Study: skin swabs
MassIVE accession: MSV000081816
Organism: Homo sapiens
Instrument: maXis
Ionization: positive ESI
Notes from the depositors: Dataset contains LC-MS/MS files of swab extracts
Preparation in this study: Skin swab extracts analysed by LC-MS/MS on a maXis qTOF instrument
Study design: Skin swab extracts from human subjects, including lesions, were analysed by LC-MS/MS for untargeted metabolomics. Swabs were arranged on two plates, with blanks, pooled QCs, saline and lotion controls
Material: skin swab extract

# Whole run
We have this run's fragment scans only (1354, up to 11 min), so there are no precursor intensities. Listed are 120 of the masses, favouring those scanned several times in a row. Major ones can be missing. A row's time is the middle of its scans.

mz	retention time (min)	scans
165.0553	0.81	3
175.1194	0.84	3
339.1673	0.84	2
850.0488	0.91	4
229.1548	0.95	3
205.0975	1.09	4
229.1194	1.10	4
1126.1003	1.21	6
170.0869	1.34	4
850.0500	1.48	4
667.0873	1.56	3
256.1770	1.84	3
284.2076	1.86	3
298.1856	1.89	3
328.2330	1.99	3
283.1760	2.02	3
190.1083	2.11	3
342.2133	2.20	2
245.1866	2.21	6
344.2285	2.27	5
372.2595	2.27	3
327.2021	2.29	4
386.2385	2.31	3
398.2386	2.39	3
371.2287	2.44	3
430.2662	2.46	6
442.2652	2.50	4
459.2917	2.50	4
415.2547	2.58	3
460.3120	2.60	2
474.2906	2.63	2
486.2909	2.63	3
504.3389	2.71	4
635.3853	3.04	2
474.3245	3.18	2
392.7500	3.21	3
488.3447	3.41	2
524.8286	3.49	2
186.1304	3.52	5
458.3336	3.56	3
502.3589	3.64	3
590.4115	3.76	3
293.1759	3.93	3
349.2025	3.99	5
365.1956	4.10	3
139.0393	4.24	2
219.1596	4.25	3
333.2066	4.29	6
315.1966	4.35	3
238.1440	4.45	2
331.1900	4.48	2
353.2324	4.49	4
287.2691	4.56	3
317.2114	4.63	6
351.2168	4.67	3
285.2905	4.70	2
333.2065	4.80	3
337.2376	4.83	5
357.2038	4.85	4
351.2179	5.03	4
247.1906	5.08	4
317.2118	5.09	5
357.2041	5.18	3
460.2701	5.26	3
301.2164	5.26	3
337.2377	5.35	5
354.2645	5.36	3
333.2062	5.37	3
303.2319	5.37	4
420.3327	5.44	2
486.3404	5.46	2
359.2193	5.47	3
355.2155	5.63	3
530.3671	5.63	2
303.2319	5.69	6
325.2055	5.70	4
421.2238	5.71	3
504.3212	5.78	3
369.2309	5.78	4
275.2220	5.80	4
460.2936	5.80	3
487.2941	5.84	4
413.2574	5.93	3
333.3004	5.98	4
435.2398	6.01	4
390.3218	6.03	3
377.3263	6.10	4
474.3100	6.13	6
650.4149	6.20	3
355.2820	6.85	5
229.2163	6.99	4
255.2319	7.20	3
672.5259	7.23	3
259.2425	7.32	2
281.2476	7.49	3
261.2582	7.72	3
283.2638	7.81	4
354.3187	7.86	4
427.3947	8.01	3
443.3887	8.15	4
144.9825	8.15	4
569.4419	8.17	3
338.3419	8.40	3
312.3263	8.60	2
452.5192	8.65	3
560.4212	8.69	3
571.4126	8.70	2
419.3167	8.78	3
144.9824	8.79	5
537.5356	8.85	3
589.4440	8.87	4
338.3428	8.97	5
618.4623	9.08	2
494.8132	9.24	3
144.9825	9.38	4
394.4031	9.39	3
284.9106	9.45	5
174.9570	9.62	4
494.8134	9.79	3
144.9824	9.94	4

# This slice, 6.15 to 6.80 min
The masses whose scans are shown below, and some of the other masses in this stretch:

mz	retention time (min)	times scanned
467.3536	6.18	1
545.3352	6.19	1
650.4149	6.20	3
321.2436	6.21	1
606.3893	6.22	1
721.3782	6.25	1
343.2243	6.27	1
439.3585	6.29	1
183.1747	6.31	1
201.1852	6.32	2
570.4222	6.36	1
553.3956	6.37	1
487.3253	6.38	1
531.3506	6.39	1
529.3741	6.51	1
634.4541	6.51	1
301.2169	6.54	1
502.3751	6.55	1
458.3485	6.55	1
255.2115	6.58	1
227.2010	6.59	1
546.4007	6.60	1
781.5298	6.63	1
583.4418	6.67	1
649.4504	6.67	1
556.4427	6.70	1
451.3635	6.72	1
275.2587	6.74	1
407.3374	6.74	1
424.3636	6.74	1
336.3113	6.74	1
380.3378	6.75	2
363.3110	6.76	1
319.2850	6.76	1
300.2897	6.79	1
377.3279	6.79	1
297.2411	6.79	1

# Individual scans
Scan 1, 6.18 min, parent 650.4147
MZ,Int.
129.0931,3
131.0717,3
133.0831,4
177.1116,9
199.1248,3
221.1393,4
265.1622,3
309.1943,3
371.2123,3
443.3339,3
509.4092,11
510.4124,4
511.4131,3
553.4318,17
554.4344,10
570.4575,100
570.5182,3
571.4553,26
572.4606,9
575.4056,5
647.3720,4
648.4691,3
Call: Ion formula probably C29H64NO12S+. This ion alone may not settle the call.

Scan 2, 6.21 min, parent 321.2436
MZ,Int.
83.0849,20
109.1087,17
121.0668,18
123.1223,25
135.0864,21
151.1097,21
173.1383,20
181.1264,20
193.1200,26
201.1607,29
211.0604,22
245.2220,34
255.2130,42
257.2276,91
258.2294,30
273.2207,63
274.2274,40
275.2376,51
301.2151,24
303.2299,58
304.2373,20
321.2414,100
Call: Composition C20H33O3+; not identified further. (p = 0.96)

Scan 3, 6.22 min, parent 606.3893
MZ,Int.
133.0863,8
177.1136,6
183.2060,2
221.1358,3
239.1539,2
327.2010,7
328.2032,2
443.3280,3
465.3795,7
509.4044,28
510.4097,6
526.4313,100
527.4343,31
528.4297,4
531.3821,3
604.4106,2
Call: Ion formula probably C27H60NO11S+.

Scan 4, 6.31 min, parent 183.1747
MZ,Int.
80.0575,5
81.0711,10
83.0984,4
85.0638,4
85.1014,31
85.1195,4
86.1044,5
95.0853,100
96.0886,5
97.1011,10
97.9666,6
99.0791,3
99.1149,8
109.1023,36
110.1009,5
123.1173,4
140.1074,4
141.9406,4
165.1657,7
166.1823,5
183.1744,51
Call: Fragment formulas: 109.1023 C8H13+, 95.0853 C7H11+, 85.1014 C6H13+. Composition C12H23O+; not identified further. (p = 1.00)

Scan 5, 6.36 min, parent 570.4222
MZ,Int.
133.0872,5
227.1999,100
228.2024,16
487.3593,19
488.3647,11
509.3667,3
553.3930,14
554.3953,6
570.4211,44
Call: Neutral losses: NH3 to 553.3930. Assigned ions: 553.3930 C28H57O10+, 487.3593 C27H51O7+, 227.1999 C14H27O2+, 133.0872 C6H13O3+. Tentatively CCCCCCCCCCCC(=O)OCCOCCOCCOCCOCCOCCOCCOCCO or a related isomer (C28H56O10, [M+NH4]+). (p = 0.50)

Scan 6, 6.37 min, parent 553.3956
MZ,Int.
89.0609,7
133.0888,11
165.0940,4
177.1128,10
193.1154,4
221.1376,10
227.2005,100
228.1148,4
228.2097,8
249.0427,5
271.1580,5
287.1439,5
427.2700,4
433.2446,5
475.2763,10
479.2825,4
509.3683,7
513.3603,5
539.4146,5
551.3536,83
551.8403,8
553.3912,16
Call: Appears at about the same time as scan 5, and the two masses fit one molecule, C28H56O10, as [M+NH4]+ there and [M+H]+ here. The ion is then C28H57O10+.
Chance of each structure for C28H56O10 [M+H]+:
- 38% CCCCCCCCCCCC(=O)OCCOCCOCCOCCOCCOCCOCCOCCO
- 62% not listed

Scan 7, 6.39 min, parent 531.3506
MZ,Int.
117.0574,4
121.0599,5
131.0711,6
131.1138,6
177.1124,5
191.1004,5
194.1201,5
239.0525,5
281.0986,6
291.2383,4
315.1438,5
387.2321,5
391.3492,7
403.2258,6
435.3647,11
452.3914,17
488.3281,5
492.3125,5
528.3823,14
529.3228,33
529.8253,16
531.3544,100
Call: Composition C26H52NaO9+; not identified further. This ion alone may not settle the call.

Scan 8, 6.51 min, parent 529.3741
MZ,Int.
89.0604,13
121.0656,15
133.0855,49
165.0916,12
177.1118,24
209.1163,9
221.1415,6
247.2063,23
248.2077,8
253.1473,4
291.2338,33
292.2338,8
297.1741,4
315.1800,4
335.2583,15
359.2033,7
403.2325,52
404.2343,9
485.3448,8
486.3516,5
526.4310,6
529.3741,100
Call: Assigned ions: 403.2325 C20H35O8+, 291.2338 C19H31O2+, 247.2063 C17H27O+. C29H53O8+; most likely C29H52O8 as [M+H]+. No structure assigned. (p = 0.91).
Chance of each structure for C29H52O8 [M+H]+:
- 13% CCCCCCCCCc1ccc(OCCOCCOCCOCCOCCOCCOCCO)cc1
- 7% CCCCCCC(C)(C)c1ccc(OCCOCCOCCOCCOCCOCCOCCO)cc1
- 80% not listed

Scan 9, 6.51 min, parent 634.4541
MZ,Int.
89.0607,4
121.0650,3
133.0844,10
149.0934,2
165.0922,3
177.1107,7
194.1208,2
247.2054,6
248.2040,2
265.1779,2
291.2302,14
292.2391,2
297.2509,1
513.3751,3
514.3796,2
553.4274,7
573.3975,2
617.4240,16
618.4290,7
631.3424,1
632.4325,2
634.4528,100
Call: Neutral losses: NH3 to 617.4240. Peaks explained: 617.4240 C33H61O10+, 291.2302 C19H31O2+, 133.0844 C6H13O3+. [M+NH4]+ of C33H60O10, probably Nonoxynol-9, CCCCCCCCCc1ccc(OCCOCCOCCOCCOCCOCCOCCOCCOCCO)cc1. (p = 0.77).
Chance of each structure for C33H60O10 [M+NH4]+:
- 77% Nonoxynol-9, CCCCCCCCCc1ccc(OCCOCCOCCOCCOCCOCCOCCOCCOCCO)cc1
- 4% CCC(C)CCC(CC)c1ccc(OCCOCCOCCOCCOCCOCCOCCOCCOCCO)cc1
- 4% CCCCCCCCCc1ccccc1OCCOCCOCCOCCOCCOCCOCCOCCOCCO
- 3% CCC(C)CC(C)(CC)c1ccc(OCCOCCOCCOCCOCCOCCOCCOCCOCCO)cc1
- 12% not listed

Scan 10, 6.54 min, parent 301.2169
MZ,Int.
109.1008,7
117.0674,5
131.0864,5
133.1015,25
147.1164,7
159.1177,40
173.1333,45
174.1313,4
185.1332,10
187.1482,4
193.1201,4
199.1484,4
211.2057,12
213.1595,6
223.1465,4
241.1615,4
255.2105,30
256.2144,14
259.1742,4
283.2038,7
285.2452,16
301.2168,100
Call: Fragments: 255.2105 C19H27+, 173.1333 C13H17+, 159.1177 C12H15+. Composition C20H29O2+; not identified further. (p = 1.00)

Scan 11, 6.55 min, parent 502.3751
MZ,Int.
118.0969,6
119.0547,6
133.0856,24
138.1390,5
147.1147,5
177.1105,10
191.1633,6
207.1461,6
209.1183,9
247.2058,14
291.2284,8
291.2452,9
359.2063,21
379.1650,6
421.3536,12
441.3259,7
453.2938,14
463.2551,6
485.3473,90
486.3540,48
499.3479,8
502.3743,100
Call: Neutral losses: NH3 to 485.3473. C27H52NO7+; most likely C27H48O7 as [M+NH4]+. No structure assigned. A better scan would help confirm this. (p = 0.78).
Chance of each structure for C27H48O7 [M+NH4]+:
- 36% CCCCCCC(C)(C)c1ccc(OCCOCCOCCOCCOCCOCCO)cc1
- 64% not listed

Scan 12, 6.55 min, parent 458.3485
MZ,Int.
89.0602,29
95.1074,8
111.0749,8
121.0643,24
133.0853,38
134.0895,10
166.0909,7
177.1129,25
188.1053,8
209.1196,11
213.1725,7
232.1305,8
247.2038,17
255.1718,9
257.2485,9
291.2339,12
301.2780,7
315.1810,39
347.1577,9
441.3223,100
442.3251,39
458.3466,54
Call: Neutral losses: NH3 to 441.3223. C25H48NO6+; most likely C25H44O6 as [M+NH4]+. No structure assigned. A better scan would help confirm this. (p = 0.91).
Chance of each structure for C25H44O6 [M+NH4]+:
- 37% CCCCCCC(C)(C)c1ccc(OCCOCCOCCOCCOCCO)cc1
- 5% CCCCCCCCCc1ccc(OCCOCCOCCOCCOCCO)cc1
- 3% CCCCCC(C)(CC)c1ccc(OCCOCCOCCOCCOCCO)cc1
- 55% not listed

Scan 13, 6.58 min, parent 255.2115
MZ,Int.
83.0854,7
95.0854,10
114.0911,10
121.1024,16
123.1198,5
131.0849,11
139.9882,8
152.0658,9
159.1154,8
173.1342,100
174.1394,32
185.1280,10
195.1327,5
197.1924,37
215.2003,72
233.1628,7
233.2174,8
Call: Composition C19H27+; not identified further. A better scan would help confirm this.

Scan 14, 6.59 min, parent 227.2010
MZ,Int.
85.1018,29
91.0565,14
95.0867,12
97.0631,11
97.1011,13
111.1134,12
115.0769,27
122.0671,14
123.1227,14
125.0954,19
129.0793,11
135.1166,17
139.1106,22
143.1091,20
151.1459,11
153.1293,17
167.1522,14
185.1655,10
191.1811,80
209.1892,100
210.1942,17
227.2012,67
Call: Neutral losses: H2O to 209.1892, 2 H2O to 191.1811. Assigned product ions: 209.1892 C14H25O+, 191.1811 C14H23+. Tentatively delta-Tetradecalactone, CCCCCCCCCC1CCCC(=O)O1 or a related isomer (C14H26O2, [M+H]+). (p = 0.50).
Chance of each structure for C14H26O2 [M+H]+:
- 36% delta-Tetradecalactone, CCCCCCCCCC1CCCC(=O)O1
- 7% gamma-Tetradecalactone, CCCCCCCCCCC1CCC(=O)O1
- 4% 8-heptyloxocan-2-one, CCCCCCCC1CCCCCC(=O)O1
- 53% not listed

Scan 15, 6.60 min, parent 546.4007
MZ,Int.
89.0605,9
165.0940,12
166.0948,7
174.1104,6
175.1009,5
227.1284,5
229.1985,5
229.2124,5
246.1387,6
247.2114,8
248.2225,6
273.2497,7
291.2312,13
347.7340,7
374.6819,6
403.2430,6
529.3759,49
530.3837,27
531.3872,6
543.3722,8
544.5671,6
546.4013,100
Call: Neutral losses: NH3 to 529.3759. C29H56NO8+; most likely C29H52O8 as [M+NH4]+. No structure assigned. A better scan would help confirm this. (p = 0.82).
Chance of each structure for C29H52O8 [M+NH4]+:
- 17% CCCCCCC(C)(C)c1ccc(OCCOCCOCCOCCOCCOCCOCCO)cc1
- 10% CCCCCCCCCc1ccc(OCCOCCOCCOCCOCCOCCOCCO)cc1
- 73% not listed

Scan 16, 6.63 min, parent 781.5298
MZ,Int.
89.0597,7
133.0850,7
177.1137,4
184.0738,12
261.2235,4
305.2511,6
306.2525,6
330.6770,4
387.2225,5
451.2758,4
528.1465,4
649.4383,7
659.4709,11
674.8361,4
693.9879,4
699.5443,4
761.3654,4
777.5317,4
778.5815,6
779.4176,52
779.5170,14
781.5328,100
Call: Ion formula probably C38H78NaO14+. This ion alone may not settle the call.

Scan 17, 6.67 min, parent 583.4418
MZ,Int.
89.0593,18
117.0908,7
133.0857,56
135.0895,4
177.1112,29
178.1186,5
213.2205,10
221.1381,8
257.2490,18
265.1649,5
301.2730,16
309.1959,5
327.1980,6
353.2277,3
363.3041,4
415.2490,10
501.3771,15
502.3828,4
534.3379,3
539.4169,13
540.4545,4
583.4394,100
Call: Assigned product ions: 177.1112 C8H17O4+, 133.0857 C6H13O3+. Tentatively Polidocanol, CCCCCCCCCCCCOCCOCCOCCOCCOCCOCCOCCOCCOCCO or a related isomer (C30H62O10, [M+H]+). (p = 0.55)

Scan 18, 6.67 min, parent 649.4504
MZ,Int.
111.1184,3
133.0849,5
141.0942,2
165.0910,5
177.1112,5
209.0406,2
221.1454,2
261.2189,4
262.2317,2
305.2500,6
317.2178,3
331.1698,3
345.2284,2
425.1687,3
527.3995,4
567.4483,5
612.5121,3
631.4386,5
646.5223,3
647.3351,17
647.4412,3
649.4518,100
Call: Neutral losses: H2O to 631.4386. Ion formula probably C32H66NaO11+. This ion alone may not settle the call. (p = 0.72)

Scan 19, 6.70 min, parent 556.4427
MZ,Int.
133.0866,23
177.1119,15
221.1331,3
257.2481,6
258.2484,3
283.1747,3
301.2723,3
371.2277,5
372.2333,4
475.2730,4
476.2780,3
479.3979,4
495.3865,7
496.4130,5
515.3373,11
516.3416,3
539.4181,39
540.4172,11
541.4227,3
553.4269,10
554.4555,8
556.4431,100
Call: Neutral losses: NH3 to 539.4181. Assigned product ions: 539.4181 C28H59O9+, 495.3865 C26H55O8+, 371.2277 C16H35O9+, 257.2481 C16H33O2+, 177.1119 C8H17O4+, 133.0866 C6H13O3+. Tentatively Octaethylene glycol monododecyl ether, CCCCCCCCCCCCOCCOCCOCCOCCOCCOCCOCCOCCO or a related isomer (C28H58O9, [M+NH4]+). (p = 0.56)

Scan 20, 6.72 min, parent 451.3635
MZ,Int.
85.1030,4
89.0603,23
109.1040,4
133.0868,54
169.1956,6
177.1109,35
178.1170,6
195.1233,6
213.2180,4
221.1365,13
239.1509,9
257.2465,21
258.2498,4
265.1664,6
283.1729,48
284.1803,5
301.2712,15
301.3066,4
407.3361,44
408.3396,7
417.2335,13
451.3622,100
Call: Peaks explained: 407.3361 C22H47O6+, 301.2712 C18H37O3+, 283.1729 C12H27O7+, 257.2465 C16H33O2+, 239.1509 C10H23O6+, 195.1233 C8H19O5+. C24H51O7+; most likely C24H50O7 as [M+H]+. No structure assigned. (p = 0.95).
Chance of each structure for C24H50O7 [M+H]+:
- 46% Hexaethylene glycol monododecyl ether, CCCCCCCCCCCCOCCOCCOCCOCCOCCOCCO
- 54% not listed

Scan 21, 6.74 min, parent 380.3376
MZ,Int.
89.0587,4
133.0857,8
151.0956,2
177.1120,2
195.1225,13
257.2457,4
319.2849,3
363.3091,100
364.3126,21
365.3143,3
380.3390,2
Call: Neutral losses: NH3 to 363.3091. Peaks explained: 363.3091 C20H43O5+, 195.1225 C8H19O5+. [M+NH4]+ of C20H42O5; probably 3,6,9,12-Tetraoxatetracosan-1-ol, CCCCCCCCCCCCOCCOCCOCCOCCO or a near isomer. (p = 0.85) Class: Organooxygen compounds.

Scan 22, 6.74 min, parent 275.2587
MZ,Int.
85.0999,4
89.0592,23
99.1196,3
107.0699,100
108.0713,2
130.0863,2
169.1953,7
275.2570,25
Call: Assigned product ions: 169.1953 C12H25+, 107.0699 C4H11O3+. [M+H]+ of C16H34O3; probably 2-(2-dodecoxyethoxy)ethanol, CCCCCCCCCCCCOCCOCCO or a near isomer. (p = 0.79)

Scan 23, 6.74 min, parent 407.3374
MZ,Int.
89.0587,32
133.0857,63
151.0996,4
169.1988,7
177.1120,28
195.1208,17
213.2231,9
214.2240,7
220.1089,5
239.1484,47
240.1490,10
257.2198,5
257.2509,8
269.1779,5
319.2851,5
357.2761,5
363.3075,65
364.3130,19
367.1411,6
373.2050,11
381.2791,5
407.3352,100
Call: Assigned product ions: 363.3075 C20H43O5+, 239.1484 C10H23O6+. Tentatively Laureth-5, CCCCCCCCCCCCOCCOCCOCCOCCOCCO or a related isomer (C22H46O6, [M+H]+). (p = 0.58).
Chance of each structure for C22H46O6 [M+H]+:
- 43% Laureth-5, CCCCCCCCCCCCOCCOCCOCCOCCOCCO
- 4% CCCCCCCC(C)CCCOCCOCCOCCOCCOCCO
- 4% CCCCCCCCCC(C)COCCOCCOCCOCCOCCO
- 49% not listed

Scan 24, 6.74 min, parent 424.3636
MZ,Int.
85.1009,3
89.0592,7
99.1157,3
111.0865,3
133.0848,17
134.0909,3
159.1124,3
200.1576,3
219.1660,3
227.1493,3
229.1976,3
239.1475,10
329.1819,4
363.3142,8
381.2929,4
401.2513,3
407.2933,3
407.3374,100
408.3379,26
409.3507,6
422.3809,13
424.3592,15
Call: Elutes with scan 23, and the two masses fit one molecule, C22H46O6, as [M+H]+ there and [M+NH4]+ here. Neutral losses: NH3 to 407.3374. Peaks explained: 407.3374 C22H47O6+, 363.3142 C20H43O5+, 239.1475 C10H23O6+. Tentatively Laureth-5, CCCCCCCCCCCCOCCOCCOCCOCCOCCO or a related isomer (C22H46O6, [M+NH4]+). (p = 0.61)

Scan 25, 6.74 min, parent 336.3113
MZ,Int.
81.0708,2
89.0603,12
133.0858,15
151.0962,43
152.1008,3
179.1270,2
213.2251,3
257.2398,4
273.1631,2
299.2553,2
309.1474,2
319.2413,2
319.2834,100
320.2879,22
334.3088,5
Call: Neutral losses: NH3 to 319.2834. Assigned ions: 319.2834 C18H39O4+, 151.0962 C6H15O4+. [M+NH4]+ of C18H38O4; probably Triethylene Glycol Monododecyl Ether, CCCCCCCCCCCCOCCOCCOCCO or a near isomer. (p = 0.79)

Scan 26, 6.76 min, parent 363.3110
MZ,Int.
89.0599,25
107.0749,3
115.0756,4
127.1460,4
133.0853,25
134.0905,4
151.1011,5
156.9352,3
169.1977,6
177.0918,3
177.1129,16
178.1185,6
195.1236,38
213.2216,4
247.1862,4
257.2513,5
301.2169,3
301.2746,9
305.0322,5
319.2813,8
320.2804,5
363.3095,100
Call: Elutes with scan 21, and together they fit one molecule, C20H42O5, as [M+NH4]+ there and [M+H]+ here. That would make the ion C20H43O5+.

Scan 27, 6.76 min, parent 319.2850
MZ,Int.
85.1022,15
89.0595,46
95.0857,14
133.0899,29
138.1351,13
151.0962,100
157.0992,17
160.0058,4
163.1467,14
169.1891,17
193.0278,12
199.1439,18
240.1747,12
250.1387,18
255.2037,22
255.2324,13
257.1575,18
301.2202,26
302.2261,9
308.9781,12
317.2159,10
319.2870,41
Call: Appears at about the same time as scan 25, and together they fit one molecule, C18H38O4, as [M+NH4]+ there and [M+H]+ here. That would make the ion C18H39O4+.

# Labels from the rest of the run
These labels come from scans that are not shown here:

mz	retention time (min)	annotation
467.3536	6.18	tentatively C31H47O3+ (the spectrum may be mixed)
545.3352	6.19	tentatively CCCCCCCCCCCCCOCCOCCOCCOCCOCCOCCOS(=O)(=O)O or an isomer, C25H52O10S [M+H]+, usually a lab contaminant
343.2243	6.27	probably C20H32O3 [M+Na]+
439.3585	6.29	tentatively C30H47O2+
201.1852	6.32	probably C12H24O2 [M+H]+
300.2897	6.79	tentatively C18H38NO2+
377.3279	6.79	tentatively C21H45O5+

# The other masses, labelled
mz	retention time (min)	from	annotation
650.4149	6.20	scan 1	tentatively C29H64NO12S+
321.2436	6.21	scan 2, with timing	probably [M+H]+ of the molecule that gives 343.2243 (C20H32O3)
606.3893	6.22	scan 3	tentatively C27H60NO11S+
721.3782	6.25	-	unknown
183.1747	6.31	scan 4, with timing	probably [M+H-H2O]+ of the molecule that gives 201.1852 (C12H24O2)
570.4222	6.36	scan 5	tentatively CCCCCCCCCCCC(=O)OCCOCCOCCOCCOCCOCCOCCOCCO or an isomer, C28H56O10 [M+NH4]+, usually a lab contaminant
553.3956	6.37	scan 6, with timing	probably [M+H]+ of the molecule that gives 570.4222 (tentatively CCCCCCCCCCCC(=O)OCCOCCOCCOCCOCCOCCOCCOCCO or an isomer), usually a lab contaminant
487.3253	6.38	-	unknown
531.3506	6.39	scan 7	probably C26H52NaO9+
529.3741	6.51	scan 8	probably C29H52O8 [M+H]+
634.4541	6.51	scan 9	likely Nonoxynol-9, C33H60O10 [M+NH4]+, usually a lab contaminant
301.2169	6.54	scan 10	C20H29O2+
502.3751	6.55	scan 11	probably C27H48O7 [M+NH4]+
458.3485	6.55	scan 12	probably C25H44O6 [M+NH4]+
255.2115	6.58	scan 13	probably C19H27+
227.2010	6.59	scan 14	tentatively delta-Tetradecalactone or an isomer, C14H26O2 [M+H]+
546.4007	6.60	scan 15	probably C29H52O8 [M+NH4]+
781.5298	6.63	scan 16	tentatively C38H78NaO14+
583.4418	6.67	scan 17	tentatively Polidocanol or an isomer, C30H62O10 [M+H]+, usually a lab contaminant
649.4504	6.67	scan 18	tentatively C32H66NaO11+
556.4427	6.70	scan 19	tentatively Octaethylene glycol monododecyl ether or an isomer, C28H58O9 [M+NH4]+, usually a lab contaminant
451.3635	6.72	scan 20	probably C24H50O7 [M+H]+, in a PEG-type series, so probably a contaminant
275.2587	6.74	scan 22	likely 2-(2-dodecoxyethoxy)ethanol or an isomer, C16H34O3 [M+H]+, usually a lab contaminant
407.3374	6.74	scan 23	tentatively Laureth-5 or an isomer, C22H46O6 [M+H]+, usually a lab contaminant
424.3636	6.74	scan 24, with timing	probably [M+NH4]+ of the molecule that gives 407.3374 (tentatively Laureth-5 or an isomer), usually a lab contaminant
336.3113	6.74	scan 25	likely Triethylene Glycol Monododecyl Ether or an isomer, C18H38O4 [M+NH4]+, usually a lab contaminant
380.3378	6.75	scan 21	likely 3,6,9,12-Tetraoxatetracosan-1-ol or an isomer, C20H42O5 [M+NH4]+, usually a lab contaminant
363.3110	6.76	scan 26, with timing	probably [M+H]+ of the molecule that gives 380.3378 (likely 3,6,9,12-Tetraoxatetracosan-1-ol or an isomer), usually a lab contaminant
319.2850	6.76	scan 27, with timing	probably [M+H]+ of the molecule that gives 336.3113 (likely Triethylene Glycol Monododecyl Ether or an isomer), usually a lab contaminant
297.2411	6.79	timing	probably [M+Na]+ of the molecule that gives 275.2587 (likely 2-(2-dodecoxyethoxy)ethanol or an isomer), usually a lab contaminant

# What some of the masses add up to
- At 6.27 min, 2 masses probably come from one molecule, C20H32O3: 343.2243 [M+Na]+ and 321.2436 [M+H]+.
- At 6.32 min, 2 masses probably come from one molecule, C12H24O2: 201.1852 [M+H]+ and 183.1747 [M+H-H2O]+.
- At 6.36 min, 2 masses probably come from one molecule, tentatively CCCCCCCCCCCC(=O)OCCOCCOCCOCCOCCOCCOCCOCCO or an isomer (C28H56O10), usually a lab contaminant: 570.4222 [M+NH4]+ and 553.3956 [M+H]+.
- At 6.74 min, 2 masses probably come from one molecule, likely 2-(2-dodecoxyethoxy)ethanol or an isomer (C16H34O3), usually a lab contaminant: 275.2587 [M+H]+ and 297.2411 [M+Na]+.
- At 6.74 min, 2 masses probably come from one molecule, tentatively Laureth-5 or an isomer (C22H46O6), usually a lab contaminant: 407.3374 [M+H]+ and 424.3636 [M+NH4]+.
- At 6.74 min, 2 masses probably come from one molecule, likely Triethylene Glycol Monododecyl Ether or an isomer (C18H38O4), usually a lab contaminant: 336.3113 [M+NH4]+ and 319.2850 [M+H]+.
- At 6.75 min, 2 masses probably come from one molecule, likely 3,6,9,12-Tetraoxatetracosan-1-ol or an isomer (C20H42O5), usually a lab contaminant: 380.3378 [M+NH4]+ and 363.3110 [M+H]+.